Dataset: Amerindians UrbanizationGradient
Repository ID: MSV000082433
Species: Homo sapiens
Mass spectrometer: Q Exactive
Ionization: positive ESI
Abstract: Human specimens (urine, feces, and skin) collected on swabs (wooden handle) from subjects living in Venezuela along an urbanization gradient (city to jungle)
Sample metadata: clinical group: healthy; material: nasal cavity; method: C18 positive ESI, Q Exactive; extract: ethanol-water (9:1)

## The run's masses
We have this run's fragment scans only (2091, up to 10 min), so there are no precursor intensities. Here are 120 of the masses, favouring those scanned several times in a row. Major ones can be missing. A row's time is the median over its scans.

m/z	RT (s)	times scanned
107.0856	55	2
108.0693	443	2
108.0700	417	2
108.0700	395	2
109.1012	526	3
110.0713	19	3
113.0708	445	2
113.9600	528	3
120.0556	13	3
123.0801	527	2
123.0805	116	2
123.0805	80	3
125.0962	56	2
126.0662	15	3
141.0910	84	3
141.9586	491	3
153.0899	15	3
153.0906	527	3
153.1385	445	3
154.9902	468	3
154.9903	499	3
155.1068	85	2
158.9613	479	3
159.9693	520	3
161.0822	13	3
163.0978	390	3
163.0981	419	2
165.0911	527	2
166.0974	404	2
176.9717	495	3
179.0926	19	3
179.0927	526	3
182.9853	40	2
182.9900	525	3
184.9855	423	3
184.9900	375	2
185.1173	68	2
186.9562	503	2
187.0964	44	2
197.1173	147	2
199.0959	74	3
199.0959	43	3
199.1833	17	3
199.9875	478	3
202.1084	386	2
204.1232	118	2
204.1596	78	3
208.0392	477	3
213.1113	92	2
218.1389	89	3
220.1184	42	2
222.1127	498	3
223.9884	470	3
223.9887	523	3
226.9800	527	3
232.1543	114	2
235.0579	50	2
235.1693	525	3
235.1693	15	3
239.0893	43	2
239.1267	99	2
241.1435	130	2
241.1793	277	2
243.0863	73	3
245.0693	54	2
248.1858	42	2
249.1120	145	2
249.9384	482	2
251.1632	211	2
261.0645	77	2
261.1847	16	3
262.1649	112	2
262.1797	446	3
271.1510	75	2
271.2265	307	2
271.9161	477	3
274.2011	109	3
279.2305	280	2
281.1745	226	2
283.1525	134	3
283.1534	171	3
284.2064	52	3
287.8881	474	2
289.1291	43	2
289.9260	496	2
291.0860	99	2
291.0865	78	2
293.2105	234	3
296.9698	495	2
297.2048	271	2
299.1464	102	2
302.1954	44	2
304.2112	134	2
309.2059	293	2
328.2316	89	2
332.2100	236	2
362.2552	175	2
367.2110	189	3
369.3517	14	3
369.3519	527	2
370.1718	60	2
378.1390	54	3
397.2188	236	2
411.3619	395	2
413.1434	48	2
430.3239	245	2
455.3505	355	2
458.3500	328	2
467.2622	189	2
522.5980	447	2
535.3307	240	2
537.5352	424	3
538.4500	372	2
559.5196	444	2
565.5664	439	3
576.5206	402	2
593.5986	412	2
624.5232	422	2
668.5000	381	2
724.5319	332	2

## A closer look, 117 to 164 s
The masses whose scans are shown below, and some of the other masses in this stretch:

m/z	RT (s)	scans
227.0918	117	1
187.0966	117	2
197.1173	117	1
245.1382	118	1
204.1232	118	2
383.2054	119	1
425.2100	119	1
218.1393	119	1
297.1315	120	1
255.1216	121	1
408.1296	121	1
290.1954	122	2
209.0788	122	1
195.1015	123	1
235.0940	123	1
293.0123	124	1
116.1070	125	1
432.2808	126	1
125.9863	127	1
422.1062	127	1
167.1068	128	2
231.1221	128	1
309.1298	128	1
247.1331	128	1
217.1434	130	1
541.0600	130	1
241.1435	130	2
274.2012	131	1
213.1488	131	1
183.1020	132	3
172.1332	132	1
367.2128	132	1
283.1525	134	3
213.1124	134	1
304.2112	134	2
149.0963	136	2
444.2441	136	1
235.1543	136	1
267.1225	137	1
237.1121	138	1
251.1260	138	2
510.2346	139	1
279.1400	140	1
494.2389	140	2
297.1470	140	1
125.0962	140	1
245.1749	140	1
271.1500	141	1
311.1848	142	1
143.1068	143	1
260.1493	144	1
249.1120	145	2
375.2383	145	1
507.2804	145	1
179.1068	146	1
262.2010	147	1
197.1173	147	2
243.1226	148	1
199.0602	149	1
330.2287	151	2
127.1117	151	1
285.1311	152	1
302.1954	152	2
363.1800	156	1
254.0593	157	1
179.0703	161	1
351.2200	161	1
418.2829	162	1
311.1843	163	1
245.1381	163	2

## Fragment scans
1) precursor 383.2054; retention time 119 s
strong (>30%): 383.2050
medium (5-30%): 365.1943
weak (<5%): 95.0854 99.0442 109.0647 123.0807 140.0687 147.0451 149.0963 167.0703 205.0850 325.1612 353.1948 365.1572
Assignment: Tentative composition C18H32NaO7+. This scan alone may not settle the call.
Peak assignments: 95.0854 = C7H11+; 99.0442 = C5H7O2+; 109.0647 = C7H9O+; 147.0451 = C9H7O2+; 149.0963 = C10H13O+; 167.0703 = C9H11O3+; 325.1612 = C15H26NaO6+; 353.1948 = C17H30NaO6+; 365.1943 = C18H30NaO6+; 383.2050 = C18H32NaO7+ precursor

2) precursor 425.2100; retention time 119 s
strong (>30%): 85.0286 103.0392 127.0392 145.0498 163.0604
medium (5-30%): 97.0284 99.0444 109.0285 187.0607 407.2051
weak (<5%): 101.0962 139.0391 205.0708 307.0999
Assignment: Candidate ion formulas, none certain: C22H34O6P+, score 0.28; C21H33N2O5S+, score 0.10. Fragments with one fitting formula: 127.0392 C6H7O3+, 109.0285 C6H5O2+, 103.0392 C4H7O3+, 99.0444 C5H7O2+, 97.0284 C5H5O2+, 85.0286 C4H5O2+.

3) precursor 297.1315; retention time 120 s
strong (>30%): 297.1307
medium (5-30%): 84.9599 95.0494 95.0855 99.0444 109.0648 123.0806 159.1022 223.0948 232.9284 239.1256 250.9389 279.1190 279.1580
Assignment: Tentative composition C13H22NaO6+.
Peak assignments: 95.0494 = C6H7O+; 95.0855 = C7H11+; 99.0444 = C5H7O2+; 109.0648 = C7H9O+; 159.1022 = C8H15O3+; 223.0948 = C10H16NaO4+; 239.1256 = C11H20NaO4+; 297.1307 = C13H22NaO6+ precursor

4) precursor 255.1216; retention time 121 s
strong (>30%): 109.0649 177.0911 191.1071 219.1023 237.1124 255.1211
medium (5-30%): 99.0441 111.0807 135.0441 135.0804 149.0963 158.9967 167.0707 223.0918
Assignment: Candidate ion formulas, none certain: C13H19O5+, score 0.89. The first would be C13H18O5 as [M+H]+. Assuming C13H19O5+: assigned ions: 237.1124 C13H17O4+, 219.1023 C13H15O3+, 191.1071 C12H15O2+, 177.0911 C11H13O2+, 167.0707 C9H11O3+, 149.0963 C10H13O+, 135.0804 C9H11O+, 135.0441 C8H7O2+, 111.0807 C7H11O+, 109.0649 C7H9O+, 99.0441 C5H7O2+. Precursor loses H2O to 237.1124, C6H10O4 to 109.0649.

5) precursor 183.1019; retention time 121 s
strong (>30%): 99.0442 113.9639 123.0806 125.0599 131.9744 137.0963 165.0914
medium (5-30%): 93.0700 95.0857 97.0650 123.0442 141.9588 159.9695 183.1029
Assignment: Ion C10H15O3+, likely [M+H]+ of C10H14O3; structure open.
Peak assignments: 93.0700 = C7H9+; 95.0857 = C7H11+; 97.0650 = C6H9O+; 99.0442 = C5H7O2+; 123.0442 = C7H7O2+; 125.0599 = C7H9O2+; 137.0963 = C9H13O+; 165.0914 = C10H13O2+; 183.1029 = C10H15O3+ precursor

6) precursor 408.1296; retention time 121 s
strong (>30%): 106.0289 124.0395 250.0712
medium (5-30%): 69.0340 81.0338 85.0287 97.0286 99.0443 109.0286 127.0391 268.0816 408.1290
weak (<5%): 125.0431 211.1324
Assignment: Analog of Poliothrysoside (O=C(OCC1OC(Oc2ccc(O)cc2CO)C(O)C(O)C1O)c1ccccc1); mass difference +0.9952, +N -CH. Formula C19H21NO9, [M+H]+. The formula is firmer than the structure.
Peak assignments: 81.0338 = C5H5O+; 85.0287 = C4H5O2+; 97.0286 = C5H5O2+; 106.0289 = C6H4NO+; 109.0286 = C6H5O2+; 124.0395 = C6H6NO2+; 127.0391 = C6H7O3+; 250.0712 = C12H12NO5+; 268.0816 = C12H14NO6+; 408.1290 = C19H22NO9+ precursor

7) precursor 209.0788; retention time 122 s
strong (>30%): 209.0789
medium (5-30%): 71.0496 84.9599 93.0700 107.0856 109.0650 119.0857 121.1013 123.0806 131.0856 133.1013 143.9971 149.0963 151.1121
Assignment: Tentative composition C9H14NaO4+.
Peak assignments: 71.0496 = C4H7O+; 93.0700 = C7H9+; 107.0856 = C8H11+; 109.0650 = C7H9O+; 209.0789 = C9H14NaO4+ precursor

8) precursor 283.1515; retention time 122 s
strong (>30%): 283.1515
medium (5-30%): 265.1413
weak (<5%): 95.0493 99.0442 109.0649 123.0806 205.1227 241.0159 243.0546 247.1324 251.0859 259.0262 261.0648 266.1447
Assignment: Ion C13H24NaO5+, likely [M+Na]+ of C13H24O5; structure open.
Peak assignments: 95.0493 = C6H7O+; 99.0442 = C5H7O2+; 265.1413 = C13H22NaO4+; 283.1515 = C13H24NaO5+ precursor

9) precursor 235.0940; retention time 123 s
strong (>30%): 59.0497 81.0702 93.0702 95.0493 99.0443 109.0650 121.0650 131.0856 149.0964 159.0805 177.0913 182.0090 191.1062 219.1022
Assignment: The ion is C11H16NaO4+. Another ion of the same compound would help confirm this.
Peak assignments: 59.0497 = C3H7O+; 81.0702 = C6H9+; 93.0702 = C7H9+; 95.0493 = C6H7O+; 99.0443 = C5H7O2+; 109.0650 = C7H9O+; 121.0650 = C8H9O+; 131.0856 = C10H11+; 149.0964 = C10H13O+; 159.0805 = C11H11O+; 177.0913 = C11H13O2+

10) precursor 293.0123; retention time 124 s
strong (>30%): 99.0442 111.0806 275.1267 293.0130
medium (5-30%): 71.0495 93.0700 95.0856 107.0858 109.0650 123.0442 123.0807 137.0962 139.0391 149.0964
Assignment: Tentative composition C9H10N4NaO2S2+. Another ion of the same compound would help confirm this.

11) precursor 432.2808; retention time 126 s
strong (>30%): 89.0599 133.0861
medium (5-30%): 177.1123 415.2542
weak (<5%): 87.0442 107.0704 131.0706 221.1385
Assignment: Likely Nonaethylene glycol, OCCOCCOCCOCCOCCOCCOCCOCCOCCO (C18H38O10, [M+NH4]+). Likely class: Organooxygen compounds.
Candidates for C18H38O10 [M+NH4]+, with the chance of each: Nonaethylene glycol, OCCOCCOCCOCCOCCOCCOCCOCCOCCO 0.88; not listed 0.12
Peak assignments: 87.0442 = C4H7O2+; 89.0599 = C4H9O2+; 177.1123 = C8H17O4+; 415.2542 = C18H39O10+

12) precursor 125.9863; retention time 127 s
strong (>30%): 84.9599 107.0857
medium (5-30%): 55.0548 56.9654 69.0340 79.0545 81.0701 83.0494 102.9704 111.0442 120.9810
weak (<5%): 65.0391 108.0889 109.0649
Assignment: Unassigned.

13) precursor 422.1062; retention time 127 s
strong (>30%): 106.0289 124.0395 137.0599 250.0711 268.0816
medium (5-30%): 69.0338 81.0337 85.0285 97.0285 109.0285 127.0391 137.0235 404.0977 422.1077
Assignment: Ion C19H20NO10+, likely [M+H]+ of C19H19NO10; structure open.
Peak assignments: 69.0338 = C4H5O+; 81.0337 = C5H5O+; 85.0285 = C4H5O2+; 97.0285 = C5H5O2+; 106.0289 = C6H4NO+; 109.0285 = C6H5O2+; 124.0395 = C6H6NO2+; 127.0391 = C6H7O3+; 137.0235 = C7H5O3+; 137.0599 = C8H9O2+; 250.0711 = C12H12NO5+; 268.0816 = C12H14NO6+; 404.0977 = C19H18NO9+; 422.1077 = C19H20NO10+ precursor

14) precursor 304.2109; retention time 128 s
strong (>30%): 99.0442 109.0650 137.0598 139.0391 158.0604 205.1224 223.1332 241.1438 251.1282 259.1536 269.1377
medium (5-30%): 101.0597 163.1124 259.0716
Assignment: Tentative composition C15H30NO5+. Another ion of the same compound would help confirm this.
Peak assignments: 99.0442 = C5H7O2+; 101.0597 = C5H9O2+; 109.0650 = C7H9O+; 137.0598 = C8H9O2+; 139.0391 = C7H7O3+; 163.1124 = C11H15O+; 205.1224 = C13H17O2+; 223.1332 = C13H19O3+; 241.1438 = C13H21O4+; 259.1536 = C13H23O5+

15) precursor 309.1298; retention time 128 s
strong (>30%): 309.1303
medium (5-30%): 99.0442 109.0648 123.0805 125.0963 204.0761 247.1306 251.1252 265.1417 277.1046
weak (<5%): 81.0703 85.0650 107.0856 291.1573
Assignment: Ion C14H22NaO6+, likely [M+Na]+ of C14H22O6; structure open. This scan alone may not settle the call.
Candidates for C14H22O6 [M+Na]+, with the chance of each: COc1cc(CCCO)cc(OC)c1OC(CO)CO 0.42; not listed 0.58
Peak assignments: 81.0703 = C6H9+; 85.0650 = C5H9O+; 99.0442 = C5H7O2+; 107.0856 = C8H11+; 109.0648 = C7H9O+; 204.0761 = C10H13NaO3+•; 247.1306 = C13H20NaO3+; 251.1252 = C12H20NaO4+; 265.1417 = C13H22NaO4+; 277.1046 = C13H18NaO5+; 309.1303 = C14H22NaO6+ precursor

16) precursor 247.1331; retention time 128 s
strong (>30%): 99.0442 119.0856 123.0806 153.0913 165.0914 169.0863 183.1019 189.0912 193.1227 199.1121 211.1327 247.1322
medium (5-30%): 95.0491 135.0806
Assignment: The ion is C15H19O3+.
Peak assignments: 95.0491 = C6H7O+; 99.0442 = C5H7O2+; 119.0856 = C9H11+; 135.0806 = C9H11O+; 153.0913 = C9H13O2+; 165.0914 = C10H13O2+; 169.0863 = C9H13O3+; 183.1019 = C10H15O3+; 189.0912 = C12H13O2+; 193.1227 = C12H17O2+; 199.1121 = C14H15O+; 247.1322 = C15H19O3+ precursor

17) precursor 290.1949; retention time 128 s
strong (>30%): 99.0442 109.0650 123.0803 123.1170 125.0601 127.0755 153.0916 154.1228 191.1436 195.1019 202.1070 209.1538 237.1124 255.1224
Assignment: Tentative composition C14H28NO5+. This scan alone may not settle the call.
Peak assignments: 99.0442 = C5H7O2+; 109.0650 = C7H9O+; 123.1170 = C9H15+; 125.0601 = C7H9O2+; 127.0755 = C7H11O2+; 153.0916 = C9H13O2+; 154.1228 = C9H16NO+; 191.1436 = C13H19O+; 195.1019 = C11H15O3+; 202.1070 = C9H16NO4+; 209.1538 = C13H21O2+

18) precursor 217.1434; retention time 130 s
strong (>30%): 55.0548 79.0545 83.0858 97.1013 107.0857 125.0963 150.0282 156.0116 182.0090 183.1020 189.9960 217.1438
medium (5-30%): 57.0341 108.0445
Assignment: A weak lead: MG 8:1, C11H20O4, [M+H]+.
Peak assignments: 55.0548 = C4H7+; 57.0341 = C3H5O+; 79.0545 = C6H7+; 83.0858 = C6H11+; 97.1013 = C7H13+; 107.0857 = C8H11+; 183.1020 = C10H15O3+; 217.1438 = C11H21O4+ precursor

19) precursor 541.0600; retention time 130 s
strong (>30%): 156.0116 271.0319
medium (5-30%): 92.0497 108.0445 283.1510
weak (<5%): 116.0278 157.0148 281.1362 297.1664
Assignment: The ion at 271.0319 would be the monomer if this is a proton-bound dimer. Fragments with one fitting formula: 108.0445 C6H6NO+, 92.0497 C6H6N+.

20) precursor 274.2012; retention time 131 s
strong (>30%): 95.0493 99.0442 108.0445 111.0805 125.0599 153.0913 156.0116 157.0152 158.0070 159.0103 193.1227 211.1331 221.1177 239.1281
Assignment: Ion C14H28NO4+, likely [M+H]+ of C14H27NO4; structure open. This scan alone may not settle the call.
Peak assignments: 95.0493 = C6H7O+; 99.0442 = C5H7O2+; 108.0445 = C6H6NO+; 111.0805 = C7H11O+; 125.0599 = C7H9O2+; 193.1227 = C12H17O2+; 211.1331 = C12H19O3+

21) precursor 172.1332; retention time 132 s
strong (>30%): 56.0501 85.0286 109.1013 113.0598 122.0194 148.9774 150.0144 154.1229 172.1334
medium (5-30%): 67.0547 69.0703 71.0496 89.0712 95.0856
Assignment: Ion C9H18NO2+, likely [M+H]+ of C9H17NO2; structure open.
Peak assignments: 56.0501 = C3H6N+; 67.0547 = C5H7+; 69.0703 = C5H9+; 71.0496 = C4H7O+; 85.0286 = C4H5O2+; 95.0856 = C7H11+; 109.1013 = C8H13+; 113.0598 = C6H9O2+; 154.1229 = C9H16NO+; 172.1334 = C9H18NO2+ precursor

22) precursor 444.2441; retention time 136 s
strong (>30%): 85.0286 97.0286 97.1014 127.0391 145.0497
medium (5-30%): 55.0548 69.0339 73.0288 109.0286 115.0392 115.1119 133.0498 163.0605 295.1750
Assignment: Ion C18H38NO11+, likely [M+NH4]+ of C18H34O11; structure open. Likely class: Fatty Acyls.
Peak assignments: 55.0548 = C4H7+; 69.0339 = C4H5O+; 73.0288 = C3H5O2+; 85.0286 = C4H5O2+; 97.0286 = C5H5O2+; 97.1014 = C7H13+; 109.0286 = C6H5O2+; 115.0392 = C5H7O3+; 115.1119 = C7H15O+; 127.0391 = C6H7O3+; 133.0498 = C5H9O4+; 145.0497 = C6H9O4+; 163.0605 = C6H11O5+; 295.1750 = C13H27O7+

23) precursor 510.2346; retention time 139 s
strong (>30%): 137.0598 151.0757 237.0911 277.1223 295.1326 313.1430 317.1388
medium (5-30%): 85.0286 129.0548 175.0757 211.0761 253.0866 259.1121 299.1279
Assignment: Ion C25H36NO10+, likely [M+NH4]+ of C25H32O10; structure open.
Peak assignments: 85.0286 = C4H5O2+; 129.0548 = C6H9O3+; 137.0598 = C8H9O2+; 151.0757 = C9H11O2+; 175.0757 = C11H11O2+; 211.0761 = C14H11O2+; 237.0911 = C16H13O2+; 253.0866 = C16H13O3+; 259.1121 = C19H15O+; 277.1223 = C19H17O2+; 299.1279 = C18H19O4+; 313.1430 = C19H21O4+; 317.1388 = C18H21O5+

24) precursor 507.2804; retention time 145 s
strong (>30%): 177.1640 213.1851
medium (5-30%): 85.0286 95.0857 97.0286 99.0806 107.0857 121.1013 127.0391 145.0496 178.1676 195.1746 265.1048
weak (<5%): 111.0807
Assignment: The ion is C24H43O11+. Likely class: Prenol lipids.
Peak assignments: 85.0286 = C4H5O2+; 95.0857 = C7H11+; 97.0286 = C5H5O2+; 99.0806 = C6H11O+; 107.0857 = C8H11+; 111.0807 = C7H11O+; 127.0391 = C6H7O3+; 145.0496 = C6H9O4+; 177.1640 = C13H21+; 195.1746 = C13H23O+; 213.1851 = C13H25O2+

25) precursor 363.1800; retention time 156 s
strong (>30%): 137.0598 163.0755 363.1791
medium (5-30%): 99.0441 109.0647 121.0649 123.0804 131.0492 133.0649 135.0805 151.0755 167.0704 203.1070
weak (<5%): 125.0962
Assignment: The ion is C20H27O6+.
Peak assignments: 99.0441 = C5H7O2+; 109.0647 = C7H9O+; 121.0649 = C8H9O+; 131.0492 = C9H7O+; 133.0649 = C9H9O+; 135.0805 = C9H11O+; 137.0598 = C8H9O2+; 151.0755 = C9H11O2+; 163.0755 = C10H11O2+; 167.0704 = C9H11O3+; 203.1070 = C13H15O2+; 363.1791 = C20H27O6+ precursor

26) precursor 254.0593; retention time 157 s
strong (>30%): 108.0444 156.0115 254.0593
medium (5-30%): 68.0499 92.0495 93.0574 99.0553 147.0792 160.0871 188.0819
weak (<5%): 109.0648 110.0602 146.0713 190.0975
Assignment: Ion C10H12N3O3S+, likely [M+H]+ of C10H11N3O3S; structure open. Likely class: Benzene and substituted derivatives.
Peak assignments: 68.0499 = C4H6N+; 92.0495 = C6H6N+; 93.0574 = C6H7N+•; 99.0553 = C4H7N2O+; 108.0444 = C6H6NO+; 109.0648 = C7H9O+; 110.0602 = C6H8NO+; 147.0792 = C8H9N3+•; 156.0115 = C6H6NO2S+; 160.0871 = C9H10N3+; 188.0819 = C10H10N3O+; 254.0593 = C10H12N3O3S+ precursor

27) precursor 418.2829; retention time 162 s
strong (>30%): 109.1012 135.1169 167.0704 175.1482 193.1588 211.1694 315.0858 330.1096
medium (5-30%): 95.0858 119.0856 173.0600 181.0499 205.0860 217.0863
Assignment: Ion C21H40NO7+, likely [M+NH4]+ of C21H36O7; structure open.
Peak assignments: 95.0858 = C7H11+; 109.1012 = C8H13+; 119.0856 = C9H11+; 135.1169 = C10H15+; 167.0704 = C9H11O3+; 173.0600 = C11H9O2+; 175.1482 = C13H19+; 181.0499 = C9H9O4+; 193.1588 = C13H21O+; 205.0860 = C12H13O3+; 211.1694 = C13H23O2+; 217.0863 = C13H13O3+

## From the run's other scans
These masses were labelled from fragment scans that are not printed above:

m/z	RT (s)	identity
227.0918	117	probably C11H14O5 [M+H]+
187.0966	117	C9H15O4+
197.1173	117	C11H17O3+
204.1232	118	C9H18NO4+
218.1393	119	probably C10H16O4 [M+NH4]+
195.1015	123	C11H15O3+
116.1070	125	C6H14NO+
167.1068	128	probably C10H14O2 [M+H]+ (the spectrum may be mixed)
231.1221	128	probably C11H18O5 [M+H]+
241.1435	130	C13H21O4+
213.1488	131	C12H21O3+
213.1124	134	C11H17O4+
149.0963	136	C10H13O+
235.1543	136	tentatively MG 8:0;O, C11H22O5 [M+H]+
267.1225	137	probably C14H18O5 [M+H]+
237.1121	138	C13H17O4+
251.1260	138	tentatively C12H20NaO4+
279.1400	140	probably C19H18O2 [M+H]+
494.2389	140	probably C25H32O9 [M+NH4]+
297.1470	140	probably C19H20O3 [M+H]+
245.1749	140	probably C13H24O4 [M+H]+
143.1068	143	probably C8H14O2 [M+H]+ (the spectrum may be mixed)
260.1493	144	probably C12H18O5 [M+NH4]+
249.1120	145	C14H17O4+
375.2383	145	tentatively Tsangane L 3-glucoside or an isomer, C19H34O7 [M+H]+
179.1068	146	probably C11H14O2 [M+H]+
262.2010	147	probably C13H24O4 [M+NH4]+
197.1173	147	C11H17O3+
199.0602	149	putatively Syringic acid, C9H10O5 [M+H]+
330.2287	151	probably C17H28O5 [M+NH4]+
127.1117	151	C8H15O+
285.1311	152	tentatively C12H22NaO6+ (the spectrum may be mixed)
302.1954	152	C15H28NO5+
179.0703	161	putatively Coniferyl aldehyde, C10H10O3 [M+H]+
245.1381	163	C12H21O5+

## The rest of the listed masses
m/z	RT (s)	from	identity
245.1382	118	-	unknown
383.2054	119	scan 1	tentatively C18H32NaO7+
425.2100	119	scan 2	unknown
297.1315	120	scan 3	tentatively C13H22NaO6+
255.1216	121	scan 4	unknown
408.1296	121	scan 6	probably C19H21NO9 [M+H]+
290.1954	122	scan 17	tentatively C14H28NO5+
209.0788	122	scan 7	tentatively C9H14NaO4+
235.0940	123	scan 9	probably C11H16NaO4+
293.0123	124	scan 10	tentatively C9H10N4NaO2S2+
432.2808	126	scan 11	likely Nonaethylene glycol, C18H38O10 [M+NH4]+, usually a lab contaminant
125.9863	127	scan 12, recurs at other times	unknown (perhaps background, or a peak's tail)
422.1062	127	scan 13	probably C19H19NO10 [M+H]+
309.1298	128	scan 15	probably C14H22O6 [M+Na]+
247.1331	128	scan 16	C15H19O3+
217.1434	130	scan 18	tentatively MG 8:1, C11H20O4 [M+H]+
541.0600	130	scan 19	unknown
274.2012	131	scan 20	probably C14H27NO4 [M+H]+
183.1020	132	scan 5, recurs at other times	probably C10H14O3 [M+H]+ (perhaps background, or a peak's tail)
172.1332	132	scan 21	probably C9H17NO2 [M+H]+
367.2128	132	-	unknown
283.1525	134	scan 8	probably C13H24O5 [M+Na]+
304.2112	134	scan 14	tentatively C15H30NO5+
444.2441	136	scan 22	probably C18H34O11 [M+NH4]+
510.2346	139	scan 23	probably C25H32O10 [M+NH4]+
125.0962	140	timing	probably [M+H-H2O]+ of the molecule that gives 143.1068 (C8H14O2)
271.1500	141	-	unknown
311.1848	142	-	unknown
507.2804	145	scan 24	C24H43O11+
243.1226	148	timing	probably [M+H]+ of the molecule that gives 260.1493 (C12H18O5)
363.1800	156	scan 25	C20H27O6+
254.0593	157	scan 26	probably C10H11N3O3S [M+H]+
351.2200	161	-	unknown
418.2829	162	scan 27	probably C21H36O7 [M+NH4]+
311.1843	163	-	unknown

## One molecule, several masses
- At 143 s, 2 masses probably come from one molecule, C8H14O2: 143.1068 [M+H]+ and 125.0962 [M+H-H2O]+.
- At 144 s, 2 masses probably come from one molecule, C12H18O5: 260.1493 [M+NH4]+ and 243.1226 [M+H]+.